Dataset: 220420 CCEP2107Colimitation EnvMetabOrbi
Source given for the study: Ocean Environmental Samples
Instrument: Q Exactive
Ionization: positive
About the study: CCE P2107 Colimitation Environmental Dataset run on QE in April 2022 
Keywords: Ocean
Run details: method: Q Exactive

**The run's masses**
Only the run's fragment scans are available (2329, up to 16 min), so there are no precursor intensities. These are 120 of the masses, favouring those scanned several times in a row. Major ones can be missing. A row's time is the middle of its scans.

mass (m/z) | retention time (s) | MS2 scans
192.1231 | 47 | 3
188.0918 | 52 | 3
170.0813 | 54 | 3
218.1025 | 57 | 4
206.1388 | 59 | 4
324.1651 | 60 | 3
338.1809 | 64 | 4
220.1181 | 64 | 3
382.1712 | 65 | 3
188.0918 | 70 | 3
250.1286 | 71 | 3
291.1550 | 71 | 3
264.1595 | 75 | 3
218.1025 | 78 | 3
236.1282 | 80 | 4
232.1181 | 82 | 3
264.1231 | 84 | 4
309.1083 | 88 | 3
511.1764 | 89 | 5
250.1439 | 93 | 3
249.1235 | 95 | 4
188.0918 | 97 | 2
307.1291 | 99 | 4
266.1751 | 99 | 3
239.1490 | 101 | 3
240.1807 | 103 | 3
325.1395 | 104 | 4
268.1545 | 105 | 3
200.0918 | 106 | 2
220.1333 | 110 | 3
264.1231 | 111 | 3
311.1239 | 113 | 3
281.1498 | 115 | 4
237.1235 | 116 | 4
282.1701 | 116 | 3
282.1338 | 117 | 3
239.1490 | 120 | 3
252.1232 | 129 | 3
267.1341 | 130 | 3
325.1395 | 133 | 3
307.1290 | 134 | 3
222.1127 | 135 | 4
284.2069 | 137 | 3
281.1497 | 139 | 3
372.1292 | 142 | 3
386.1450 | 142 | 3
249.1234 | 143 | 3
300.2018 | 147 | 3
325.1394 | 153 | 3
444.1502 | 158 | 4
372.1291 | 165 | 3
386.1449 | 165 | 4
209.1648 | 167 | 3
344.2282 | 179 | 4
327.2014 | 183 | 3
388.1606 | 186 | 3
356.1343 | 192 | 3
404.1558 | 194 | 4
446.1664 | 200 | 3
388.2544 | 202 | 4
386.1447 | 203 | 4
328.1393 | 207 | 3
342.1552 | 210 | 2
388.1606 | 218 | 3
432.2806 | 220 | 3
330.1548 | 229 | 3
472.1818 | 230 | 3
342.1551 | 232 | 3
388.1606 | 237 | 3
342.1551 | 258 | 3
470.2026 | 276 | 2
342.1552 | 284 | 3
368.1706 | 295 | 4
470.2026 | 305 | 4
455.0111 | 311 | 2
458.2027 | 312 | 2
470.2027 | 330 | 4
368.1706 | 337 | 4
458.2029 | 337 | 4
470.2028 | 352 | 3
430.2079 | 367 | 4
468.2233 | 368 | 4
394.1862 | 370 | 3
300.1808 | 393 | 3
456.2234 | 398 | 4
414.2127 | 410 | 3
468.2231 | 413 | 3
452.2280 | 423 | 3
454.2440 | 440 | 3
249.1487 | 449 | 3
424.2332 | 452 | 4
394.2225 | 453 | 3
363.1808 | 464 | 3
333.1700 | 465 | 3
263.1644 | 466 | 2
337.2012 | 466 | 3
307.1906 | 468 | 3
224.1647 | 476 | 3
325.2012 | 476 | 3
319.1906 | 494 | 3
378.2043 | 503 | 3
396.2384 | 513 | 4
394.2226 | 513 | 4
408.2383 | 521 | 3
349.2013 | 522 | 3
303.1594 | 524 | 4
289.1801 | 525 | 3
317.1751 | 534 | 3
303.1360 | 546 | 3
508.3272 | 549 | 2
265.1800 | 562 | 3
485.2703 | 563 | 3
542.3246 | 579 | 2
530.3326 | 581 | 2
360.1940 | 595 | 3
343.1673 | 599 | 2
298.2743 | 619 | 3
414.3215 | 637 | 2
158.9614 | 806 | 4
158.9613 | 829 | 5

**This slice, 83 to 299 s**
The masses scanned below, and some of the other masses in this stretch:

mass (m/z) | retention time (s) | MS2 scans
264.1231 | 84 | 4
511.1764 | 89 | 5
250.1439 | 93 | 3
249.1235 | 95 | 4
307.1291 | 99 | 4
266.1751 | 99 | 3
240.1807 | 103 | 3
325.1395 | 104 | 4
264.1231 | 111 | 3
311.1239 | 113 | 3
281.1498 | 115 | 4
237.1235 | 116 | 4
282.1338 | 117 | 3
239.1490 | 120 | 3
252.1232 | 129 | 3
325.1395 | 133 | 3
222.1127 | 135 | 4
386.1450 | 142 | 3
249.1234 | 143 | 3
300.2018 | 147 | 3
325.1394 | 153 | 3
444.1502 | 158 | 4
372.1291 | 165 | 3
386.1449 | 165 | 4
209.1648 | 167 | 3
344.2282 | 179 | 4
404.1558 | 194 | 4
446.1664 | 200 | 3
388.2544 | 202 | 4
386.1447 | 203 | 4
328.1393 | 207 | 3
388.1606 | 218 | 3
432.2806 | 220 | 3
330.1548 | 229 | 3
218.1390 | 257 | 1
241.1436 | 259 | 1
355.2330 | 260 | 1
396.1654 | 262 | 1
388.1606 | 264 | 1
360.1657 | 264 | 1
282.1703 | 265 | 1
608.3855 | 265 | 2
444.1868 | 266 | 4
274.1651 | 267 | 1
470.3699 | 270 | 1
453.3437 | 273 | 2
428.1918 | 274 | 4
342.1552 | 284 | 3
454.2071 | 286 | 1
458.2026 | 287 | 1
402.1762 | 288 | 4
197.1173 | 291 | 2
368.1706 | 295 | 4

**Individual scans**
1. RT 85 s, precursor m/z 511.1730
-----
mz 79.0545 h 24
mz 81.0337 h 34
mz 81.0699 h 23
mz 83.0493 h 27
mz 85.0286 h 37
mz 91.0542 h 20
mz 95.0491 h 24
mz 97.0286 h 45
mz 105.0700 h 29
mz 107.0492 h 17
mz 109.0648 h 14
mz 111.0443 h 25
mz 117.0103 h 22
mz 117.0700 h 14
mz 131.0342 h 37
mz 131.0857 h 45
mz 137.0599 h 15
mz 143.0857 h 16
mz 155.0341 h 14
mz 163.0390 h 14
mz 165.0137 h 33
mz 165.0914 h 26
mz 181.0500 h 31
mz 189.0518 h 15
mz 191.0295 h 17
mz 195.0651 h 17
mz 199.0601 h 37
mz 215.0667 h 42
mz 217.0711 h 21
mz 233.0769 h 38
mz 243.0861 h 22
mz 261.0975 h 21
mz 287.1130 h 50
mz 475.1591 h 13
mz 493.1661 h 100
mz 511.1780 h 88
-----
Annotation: Low-mass fragments fit 131.0857 C10H11+, 131.0342 C5H7O4+, 97.0286 C5H5O2+, 85.0286 C4H5O2+, 81.0337 C5H5O+. Candidate ion formulas, none certain: C23H31N2O9S+ 0.13.

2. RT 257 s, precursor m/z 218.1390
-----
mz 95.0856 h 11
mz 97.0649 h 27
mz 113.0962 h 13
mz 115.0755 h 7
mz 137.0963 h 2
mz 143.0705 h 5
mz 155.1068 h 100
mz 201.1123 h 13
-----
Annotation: Ion formula C10H20NO4+; adduct and structure open.

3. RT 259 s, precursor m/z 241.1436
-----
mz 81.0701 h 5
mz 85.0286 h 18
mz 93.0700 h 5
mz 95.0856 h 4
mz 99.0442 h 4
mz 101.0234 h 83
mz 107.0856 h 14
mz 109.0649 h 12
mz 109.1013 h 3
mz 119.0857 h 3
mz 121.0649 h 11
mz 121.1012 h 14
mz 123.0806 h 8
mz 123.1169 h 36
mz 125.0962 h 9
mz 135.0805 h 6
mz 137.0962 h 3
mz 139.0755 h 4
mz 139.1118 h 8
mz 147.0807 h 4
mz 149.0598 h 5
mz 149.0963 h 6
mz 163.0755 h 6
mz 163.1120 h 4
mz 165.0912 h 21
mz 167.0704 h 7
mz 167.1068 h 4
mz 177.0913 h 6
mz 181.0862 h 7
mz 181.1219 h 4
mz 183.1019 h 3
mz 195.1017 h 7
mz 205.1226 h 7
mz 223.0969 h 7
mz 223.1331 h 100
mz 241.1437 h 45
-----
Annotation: Fragments: 223.1331 C13H19O3+, 123.1169 C9H15+, 101.0234 C4H5O3+. C13H21O4+; most likely C13H20O4 as [M+H]+. No structure assigned.

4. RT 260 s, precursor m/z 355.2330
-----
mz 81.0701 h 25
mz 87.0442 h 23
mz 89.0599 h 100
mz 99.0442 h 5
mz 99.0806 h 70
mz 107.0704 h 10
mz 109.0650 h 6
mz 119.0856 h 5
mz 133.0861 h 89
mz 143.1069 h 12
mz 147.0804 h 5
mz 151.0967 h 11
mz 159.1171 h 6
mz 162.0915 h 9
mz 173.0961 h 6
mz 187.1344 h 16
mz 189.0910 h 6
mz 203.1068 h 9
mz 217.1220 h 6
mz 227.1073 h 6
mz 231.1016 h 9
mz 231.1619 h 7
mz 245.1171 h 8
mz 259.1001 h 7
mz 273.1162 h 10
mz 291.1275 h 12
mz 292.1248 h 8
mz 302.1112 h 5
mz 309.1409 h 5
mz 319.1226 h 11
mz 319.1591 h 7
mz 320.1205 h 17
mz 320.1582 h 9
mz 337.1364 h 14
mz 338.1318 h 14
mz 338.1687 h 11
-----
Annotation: C16H35O8+; most likely C16H34O8 as [M+H]+. No structure assigned.

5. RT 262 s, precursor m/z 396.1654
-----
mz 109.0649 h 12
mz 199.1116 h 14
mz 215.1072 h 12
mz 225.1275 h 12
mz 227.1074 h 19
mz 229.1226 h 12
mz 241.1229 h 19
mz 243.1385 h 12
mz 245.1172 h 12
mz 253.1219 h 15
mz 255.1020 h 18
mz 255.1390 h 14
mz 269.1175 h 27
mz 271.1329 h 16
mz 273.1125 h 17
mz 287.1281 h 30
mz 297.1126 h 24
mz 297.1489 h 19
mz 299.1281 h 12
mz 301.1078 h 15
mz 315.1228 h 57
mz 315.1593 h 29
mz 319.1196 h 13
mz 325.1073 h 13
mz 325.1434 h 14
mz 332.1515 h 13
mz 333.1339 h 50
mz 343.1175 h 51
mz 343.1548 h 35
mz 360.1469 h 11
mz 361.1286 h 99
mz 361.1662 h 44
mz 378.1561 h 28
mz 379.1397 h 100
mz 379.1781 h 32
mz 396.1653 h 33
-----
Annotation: Ion formula C19H26NO8+; adduct and structure open.

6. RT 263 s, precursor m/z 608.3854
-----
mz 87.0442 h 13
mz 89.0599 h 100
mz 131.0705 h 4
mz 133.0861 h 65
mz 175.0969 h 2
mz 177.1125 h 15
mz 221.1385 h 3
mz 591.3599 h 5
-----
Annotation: Tentative: HO-PEG13-OH (C26H54O14, [M+NH4]+), OCCOCCOCCOCCOCCOCCOCCOCCOCCOCCOCCOCCOCCO, or a close isomer.

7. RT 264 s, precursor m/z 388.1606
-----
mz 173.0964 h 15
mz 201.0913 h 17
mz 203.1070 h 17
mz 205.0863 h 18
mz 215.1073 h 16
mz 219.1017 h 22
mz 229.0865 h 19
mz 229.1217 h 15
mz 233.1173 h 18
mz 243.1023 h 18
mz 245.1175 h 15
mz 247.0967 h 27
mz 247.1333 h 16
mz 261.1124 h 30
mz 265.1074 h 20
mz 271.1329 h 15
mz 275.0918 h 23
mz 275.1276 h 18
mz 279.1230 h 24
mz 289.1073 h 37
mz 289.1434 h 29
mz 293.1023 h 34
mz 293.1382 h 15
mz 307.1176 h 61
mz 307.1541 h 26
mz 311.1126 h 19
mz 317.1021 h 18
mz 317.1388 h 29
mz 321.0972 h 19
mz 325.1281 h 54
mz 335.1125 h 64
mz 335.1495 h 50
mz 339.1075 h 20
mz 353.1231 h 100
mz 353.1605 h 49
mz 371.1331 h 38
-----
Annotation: C17H26NO9+; most likely C17H22O9 as [M+NH4]+. No structure assigned.

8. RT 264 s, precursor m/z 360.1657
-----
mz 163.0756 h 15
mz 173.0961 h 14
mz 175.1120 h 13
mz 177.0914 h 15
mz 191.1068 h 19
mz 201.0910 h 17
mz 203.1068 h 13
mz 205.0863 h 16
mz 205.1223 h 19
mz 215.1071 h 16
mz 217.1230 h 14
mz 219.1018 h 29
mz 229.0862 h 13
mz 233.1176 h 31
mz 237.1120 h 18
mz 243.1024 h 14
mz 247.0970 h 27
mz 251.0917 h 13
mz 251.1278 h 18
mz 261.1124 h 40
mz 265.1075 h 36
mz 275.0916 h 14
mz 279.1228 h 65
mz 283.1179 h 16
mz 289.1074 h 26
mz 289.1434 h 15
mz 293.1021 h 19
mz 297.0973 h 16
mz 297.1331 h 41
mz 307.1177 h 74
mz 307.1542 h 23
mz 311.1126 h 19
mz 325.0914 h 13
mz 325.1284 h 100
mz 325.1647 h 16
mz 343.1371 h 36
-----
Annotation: C16H26NO8+; most likely C16H22O8 as [M+NH4]+. No structure assigned.

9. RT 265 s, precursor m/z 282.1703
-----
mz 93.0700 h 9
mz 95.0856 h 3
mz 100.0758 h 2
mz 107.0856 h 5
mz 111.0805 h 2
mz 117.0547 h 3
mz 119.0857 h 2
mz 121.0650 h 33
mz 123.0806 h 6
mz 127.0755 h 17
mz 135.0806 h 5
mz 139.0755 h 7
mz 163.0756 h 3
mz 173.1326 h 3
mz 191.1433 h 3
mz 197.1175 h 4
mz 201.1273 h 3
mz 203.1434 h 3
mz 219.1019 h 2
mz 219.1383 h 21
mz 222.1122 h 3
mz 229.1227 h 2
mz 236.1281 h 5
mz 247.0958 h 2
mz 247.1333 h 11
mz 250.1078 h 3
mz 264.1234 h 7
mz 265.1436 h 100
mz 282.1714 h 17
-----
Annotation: Assigned product ions: 265.1436 C15H21O4+, 121.0650 C8H9O+. Ion formula C15H24NO4+; adduct and structure open.

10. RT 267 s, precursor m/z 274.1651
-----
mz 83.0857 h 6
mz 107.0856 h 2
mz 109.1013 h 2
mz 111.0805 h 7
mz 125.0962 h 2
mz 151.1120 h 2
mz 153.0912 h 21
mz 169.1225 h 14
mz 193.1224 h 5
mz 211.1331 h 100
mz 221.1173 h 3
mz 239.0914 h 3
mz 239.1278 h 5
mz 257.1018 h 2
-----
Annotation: Ion formula C13H24NO5+; adduct and structure open.

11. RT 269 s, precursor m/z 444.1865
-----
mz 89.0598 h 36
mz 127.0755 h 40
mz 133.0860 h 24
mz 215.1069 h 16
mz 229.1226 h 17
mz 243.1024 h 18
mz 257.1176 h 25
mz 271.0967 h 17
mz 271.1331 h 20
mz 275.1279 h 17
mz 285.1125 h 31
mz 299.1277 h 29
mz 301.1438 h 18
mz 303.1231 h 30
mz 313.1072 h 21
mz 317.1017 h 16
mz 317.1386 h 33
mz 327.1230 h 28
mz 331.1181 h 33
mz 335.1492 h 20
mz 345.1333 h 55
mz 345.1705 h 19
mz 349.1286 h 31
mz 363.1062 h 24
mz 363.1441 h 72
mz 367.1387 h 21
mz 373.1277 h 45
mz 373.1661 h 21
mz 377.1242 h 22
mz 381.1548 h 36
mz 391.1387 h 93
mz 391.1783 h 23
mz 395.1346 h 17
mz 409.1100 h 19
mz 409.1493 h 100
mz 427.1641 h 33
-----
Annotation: Peaks explained: 409.1493 C20H25O9+, 391.1387 C20H23O8+, 363.1441 C19H23O7+, 345.1333 C19H21O6+. C20H30NO10+; most likely C20H26O10 as [M+NH4]+. No structure assigned.

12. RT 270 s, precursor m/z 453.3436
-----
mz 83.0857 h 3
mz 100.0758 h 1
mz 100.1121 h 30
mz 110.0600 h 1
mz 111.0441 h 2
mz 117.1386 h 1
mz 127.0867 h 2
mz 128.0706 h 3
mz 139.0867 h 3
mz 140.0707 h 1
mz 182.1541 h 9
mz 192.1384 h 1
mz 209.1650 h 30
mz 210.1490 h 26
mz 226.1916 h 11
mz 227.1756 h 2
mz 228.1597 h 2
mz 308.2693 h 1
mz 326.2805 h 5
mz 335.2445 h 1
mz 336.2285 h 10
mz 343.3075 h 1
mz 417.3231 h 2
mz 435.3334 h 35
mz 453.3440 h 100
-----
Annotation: Ion formula C24H45N4O4+; adduct and structure open. Class: Lactams.

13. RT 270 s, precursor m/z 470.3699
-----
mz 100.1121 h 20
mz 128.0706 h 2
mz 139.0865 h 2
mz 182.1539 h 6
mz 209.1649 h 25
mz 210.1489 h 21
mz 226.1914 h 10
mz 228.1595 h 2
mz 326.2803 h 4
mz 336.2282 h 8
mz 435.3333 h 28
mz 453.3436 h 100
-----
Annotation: Losses from the precursor: NH3 to 453.3436, H2O + NH3 to 435.3333. [M+NH4]+ of C24H44N4O4; best candidate, uncertain: O=C1CCCCC(=O)NCCCCCCNC(=O)CCCCC(=O)NCCCCCCN1. Class: Lactams.
Candidates for C24H44N4O4 [M+NH4]+, with the chance of each:
- O=C1CCCCC(=O)NCCCCCCNC(=O)CCCCC(=O)NCCCCCCN1 (0.68)
- other (0.32)

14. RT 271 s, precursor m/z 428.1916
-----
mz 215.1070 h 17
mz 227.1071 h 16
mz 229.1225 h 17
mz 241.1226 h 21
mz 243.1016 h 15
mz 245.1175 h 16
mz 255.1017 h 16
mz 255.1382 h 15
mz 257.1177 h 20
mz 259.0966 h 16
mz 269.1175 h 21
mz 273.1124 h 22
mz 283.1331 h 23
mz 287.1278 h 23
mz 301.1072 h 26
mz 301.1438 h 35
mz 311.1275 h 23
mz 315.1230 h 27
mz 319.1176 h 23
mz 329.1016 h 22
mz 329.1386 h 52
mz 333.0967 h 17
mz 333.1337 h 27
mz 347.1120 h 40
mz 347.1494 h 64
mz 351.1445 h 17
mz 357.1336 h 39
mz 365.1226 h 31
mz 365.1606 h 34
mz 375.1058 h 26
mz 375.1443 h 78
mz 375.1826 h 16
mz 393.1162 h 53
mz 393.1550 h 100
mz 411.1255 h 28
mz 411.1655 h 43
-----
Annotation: Assigned ions: 393.1550 C20H25O8+, 375.1443 C20H23O7+, 347.1494 C19H23O6+, 329.1386 C19H21O5+. C20H30NO9+; most likely C20H26O9 as [M+NH4]+. No structure assigned.

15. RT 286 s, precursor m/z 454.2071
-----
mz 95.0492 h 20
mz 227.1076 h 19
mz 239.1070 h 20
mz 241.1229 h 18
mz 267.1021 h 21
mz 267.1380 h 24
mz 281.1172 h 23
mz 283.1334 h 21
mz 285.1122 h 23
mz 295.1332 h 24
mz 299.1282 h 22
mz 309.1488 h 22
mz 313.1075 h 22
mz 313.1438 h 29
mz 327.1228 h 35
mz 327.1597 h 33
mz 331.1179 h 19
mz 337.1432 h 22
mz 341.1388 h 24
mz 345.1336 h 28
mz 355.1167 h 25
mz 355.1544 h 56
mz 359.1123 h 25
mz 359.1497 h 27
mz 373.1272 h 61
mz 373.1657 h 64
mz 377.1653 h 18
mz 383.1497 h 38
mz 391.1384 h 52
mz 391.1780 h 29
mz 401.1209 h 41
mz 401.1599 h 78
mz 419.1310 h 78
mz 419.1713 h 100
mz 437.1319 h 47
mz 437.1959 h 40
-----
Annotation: C22H32NO9+; most likely C22H28O9 as [M+NH4]+. No structure assigned.

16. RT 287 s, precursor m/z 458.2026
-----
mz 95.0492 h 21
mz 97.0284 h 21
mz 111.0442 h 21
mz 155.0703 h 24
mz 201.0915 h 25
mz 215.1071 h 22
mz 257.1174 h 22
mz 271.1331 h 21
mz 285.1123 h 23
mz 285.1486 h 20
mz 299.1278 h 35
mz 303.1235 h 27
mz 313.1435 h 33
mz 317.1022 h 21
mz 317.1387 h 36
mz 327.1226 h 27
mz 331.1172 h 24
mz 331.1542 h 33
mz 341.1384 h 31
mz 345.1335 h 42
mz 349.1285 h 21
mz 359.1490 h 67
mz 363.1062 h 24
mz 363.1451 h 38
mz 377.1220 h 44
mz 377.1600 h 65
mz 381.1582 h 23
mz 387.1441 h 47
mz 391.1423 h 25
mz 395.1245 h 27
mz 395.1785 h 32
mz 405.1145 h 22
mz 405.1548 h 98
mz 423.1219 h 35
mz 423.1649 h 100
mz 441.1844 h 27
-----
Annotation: Fragment formulas: 423.1649 C21H27O9+, 405.1548 C21H25O8+, 387.1441 C21H23O7+, 377.1600 C20H25O7+, 359.1490 C20H23O6+, 345.1335 C19H21O6+. Ion formula C21H32NO10+; adduct and structure open.

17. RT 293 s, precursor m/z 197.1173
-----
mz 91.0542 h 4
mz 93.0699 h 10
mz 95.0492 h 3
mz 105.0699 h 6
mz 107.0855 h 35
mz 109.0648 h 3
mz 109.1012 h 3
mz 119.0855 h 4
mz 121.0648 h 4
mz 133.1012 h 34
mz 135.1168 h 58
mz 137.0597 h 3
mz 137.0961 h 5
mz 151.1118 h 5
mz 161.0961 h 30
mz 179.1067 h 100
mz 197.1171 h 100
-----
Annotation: Losses: H2O (water) to 179.1067. C11H16O3, seen as [M+H]+. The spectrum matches Loliolide, CC1(C)CC(O)CC2(C)OC(=O)C=C12 (MSI level 2). A positional isomer or stereoisomer could give the same spectrum.

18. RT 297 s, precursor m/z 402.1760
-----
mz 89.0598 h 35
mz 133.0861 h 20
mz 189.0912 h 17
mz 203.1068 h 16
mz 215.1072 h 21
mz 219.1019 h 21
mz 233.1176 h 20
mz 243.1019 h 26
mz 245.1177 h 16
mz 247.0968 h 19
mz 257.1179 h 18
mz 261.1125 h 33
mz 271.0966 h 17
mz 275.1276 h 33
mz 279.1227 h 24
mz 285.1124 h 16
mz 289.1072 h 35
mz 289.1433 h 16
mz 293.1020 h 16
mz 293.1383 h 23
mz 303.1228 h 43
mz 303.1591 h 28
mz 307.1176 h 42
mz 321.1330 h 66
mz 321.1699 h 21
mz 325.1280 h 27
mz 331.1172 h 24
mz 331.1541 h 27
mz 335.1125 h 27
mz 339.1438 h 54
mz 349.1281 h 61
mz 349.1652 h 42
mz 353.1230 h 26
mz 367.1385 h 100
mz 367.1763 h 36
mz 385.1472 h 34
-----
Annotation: Assigned product ions: 367.1385 C18H23O8+, 349.1281 C18H21O7+, 339.1438 C17H23O7+, 321.1330 C17H21O6+, 307.1176 C16H19O6+, 303.1228 C17H19O5+. C18H28NO9+; most likely C18H24O9 as [M+NH4]+. No structure assigned.

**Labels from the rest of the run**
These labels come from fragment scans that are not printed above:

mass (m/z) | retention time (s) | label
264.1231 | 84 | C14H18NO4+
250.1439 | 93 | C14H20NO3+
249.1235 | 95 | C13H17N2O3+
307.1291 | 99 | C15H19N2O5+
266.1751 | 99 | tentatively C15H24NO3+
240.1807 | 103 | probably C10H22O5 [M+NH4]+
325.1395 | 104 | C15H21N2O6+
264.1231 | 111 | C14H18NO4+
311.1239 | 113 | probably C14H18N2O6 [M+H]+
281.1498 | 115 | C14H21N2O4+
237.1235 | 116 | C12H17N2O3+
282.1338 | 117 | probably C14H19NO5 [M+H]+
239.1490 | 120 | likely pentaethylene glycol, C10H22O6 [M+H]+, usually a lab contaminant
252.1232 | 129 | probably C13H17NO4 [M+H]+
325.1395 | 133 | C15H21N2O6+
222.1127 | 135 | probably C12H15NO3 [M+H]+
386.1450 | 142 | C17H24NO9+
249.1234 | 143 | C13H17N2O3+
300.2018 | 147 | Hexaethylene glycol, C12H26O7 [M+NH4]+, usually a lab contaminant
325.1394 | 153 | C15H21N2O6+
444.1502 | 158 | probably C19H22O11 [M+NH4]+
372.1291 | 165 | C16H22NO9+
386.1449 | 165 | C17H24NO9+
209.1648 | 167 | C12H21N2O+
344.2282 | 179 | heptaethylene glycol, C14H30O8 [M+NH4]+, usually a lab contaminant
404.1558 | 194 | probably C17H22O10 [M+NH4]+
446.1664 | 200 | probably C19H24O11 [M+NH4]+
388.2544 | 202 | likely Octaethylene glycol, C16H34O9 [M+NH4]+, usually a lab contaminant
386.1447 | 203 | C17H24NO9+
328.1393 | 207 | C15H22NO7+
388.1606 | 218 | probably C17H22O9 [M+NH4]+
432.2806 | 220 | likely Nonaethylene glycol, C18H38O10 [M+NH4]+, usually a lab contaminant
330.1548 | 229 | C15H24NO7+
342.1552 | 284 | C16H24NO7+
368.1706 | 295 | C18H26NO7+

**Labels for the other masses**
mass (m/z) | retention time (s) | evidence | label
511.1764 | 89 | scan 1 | unlabelled
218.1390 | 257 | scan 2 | C10H20NO4+
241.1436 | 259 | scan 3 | probably C13H20O4 [M+H]+
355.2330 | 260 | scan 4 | probably C16H34O8 [M+H]+
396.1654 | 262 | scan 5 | C19H26NO8+
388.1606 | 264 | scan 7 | probably C17H22O9 [M+NH4]+
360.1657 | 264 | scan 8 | probably C16H22O8 [M+NH4]+
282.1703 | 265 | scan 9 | C15H24NO4+
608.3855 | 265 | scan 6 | tentatively HO-PEG13-OH or an isomer, C26H54O14 [M+NH4]+, usually a lab contaminant
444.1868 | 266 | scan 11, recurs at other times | probably C20H26O10 [M+NH4]+ (perhaps background, or a peak's tail)
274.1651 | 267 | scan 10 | C13H24NO5+
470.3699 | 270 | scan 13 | tentatively O=C1CCCCC(=O)NCCCCCCNC(=O)CCCCC(=O)NCCCCCCN1, C24H44N4O4 [M+NH4]+, usually a lab contaminant
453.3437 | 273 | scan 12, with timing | probably [M+H]+ of the molecule that gives 470.3699 (tentatively O=C1CCCCC(=O)NCCCCCCNC(=O)CCCCC(=O)NCCCCCCN1), usually a lab contaminant
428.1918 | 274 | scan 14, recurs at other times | probably C20H26O9 [M+NH4]+ (perhaps background, or a peak's tail)
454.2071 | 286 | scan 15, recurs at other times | probably C22H28O9 [M+NH4]+ (perhaps background, or a peak's tail)
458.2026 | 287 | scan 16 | C21H32NO10+
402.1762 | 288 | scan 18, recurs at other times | probably C18H24O9 [M+NH4]+ (perhaps background, or a peak's tail)
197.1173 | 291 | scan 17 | putatively Loliolide, C11H16O3 [M+H]+

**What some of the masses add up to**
- At 270 s, 2 masses probably come from one molecule, tentatively O=C1CCCCC(=O)NCCCCCCNC(=O)CCCCC(=O)NCCCCCCN1 (C24H44N4O4), usually a lab contaminant: 470.3699 [M+NH4]+ and 453.3437 [M+H]+.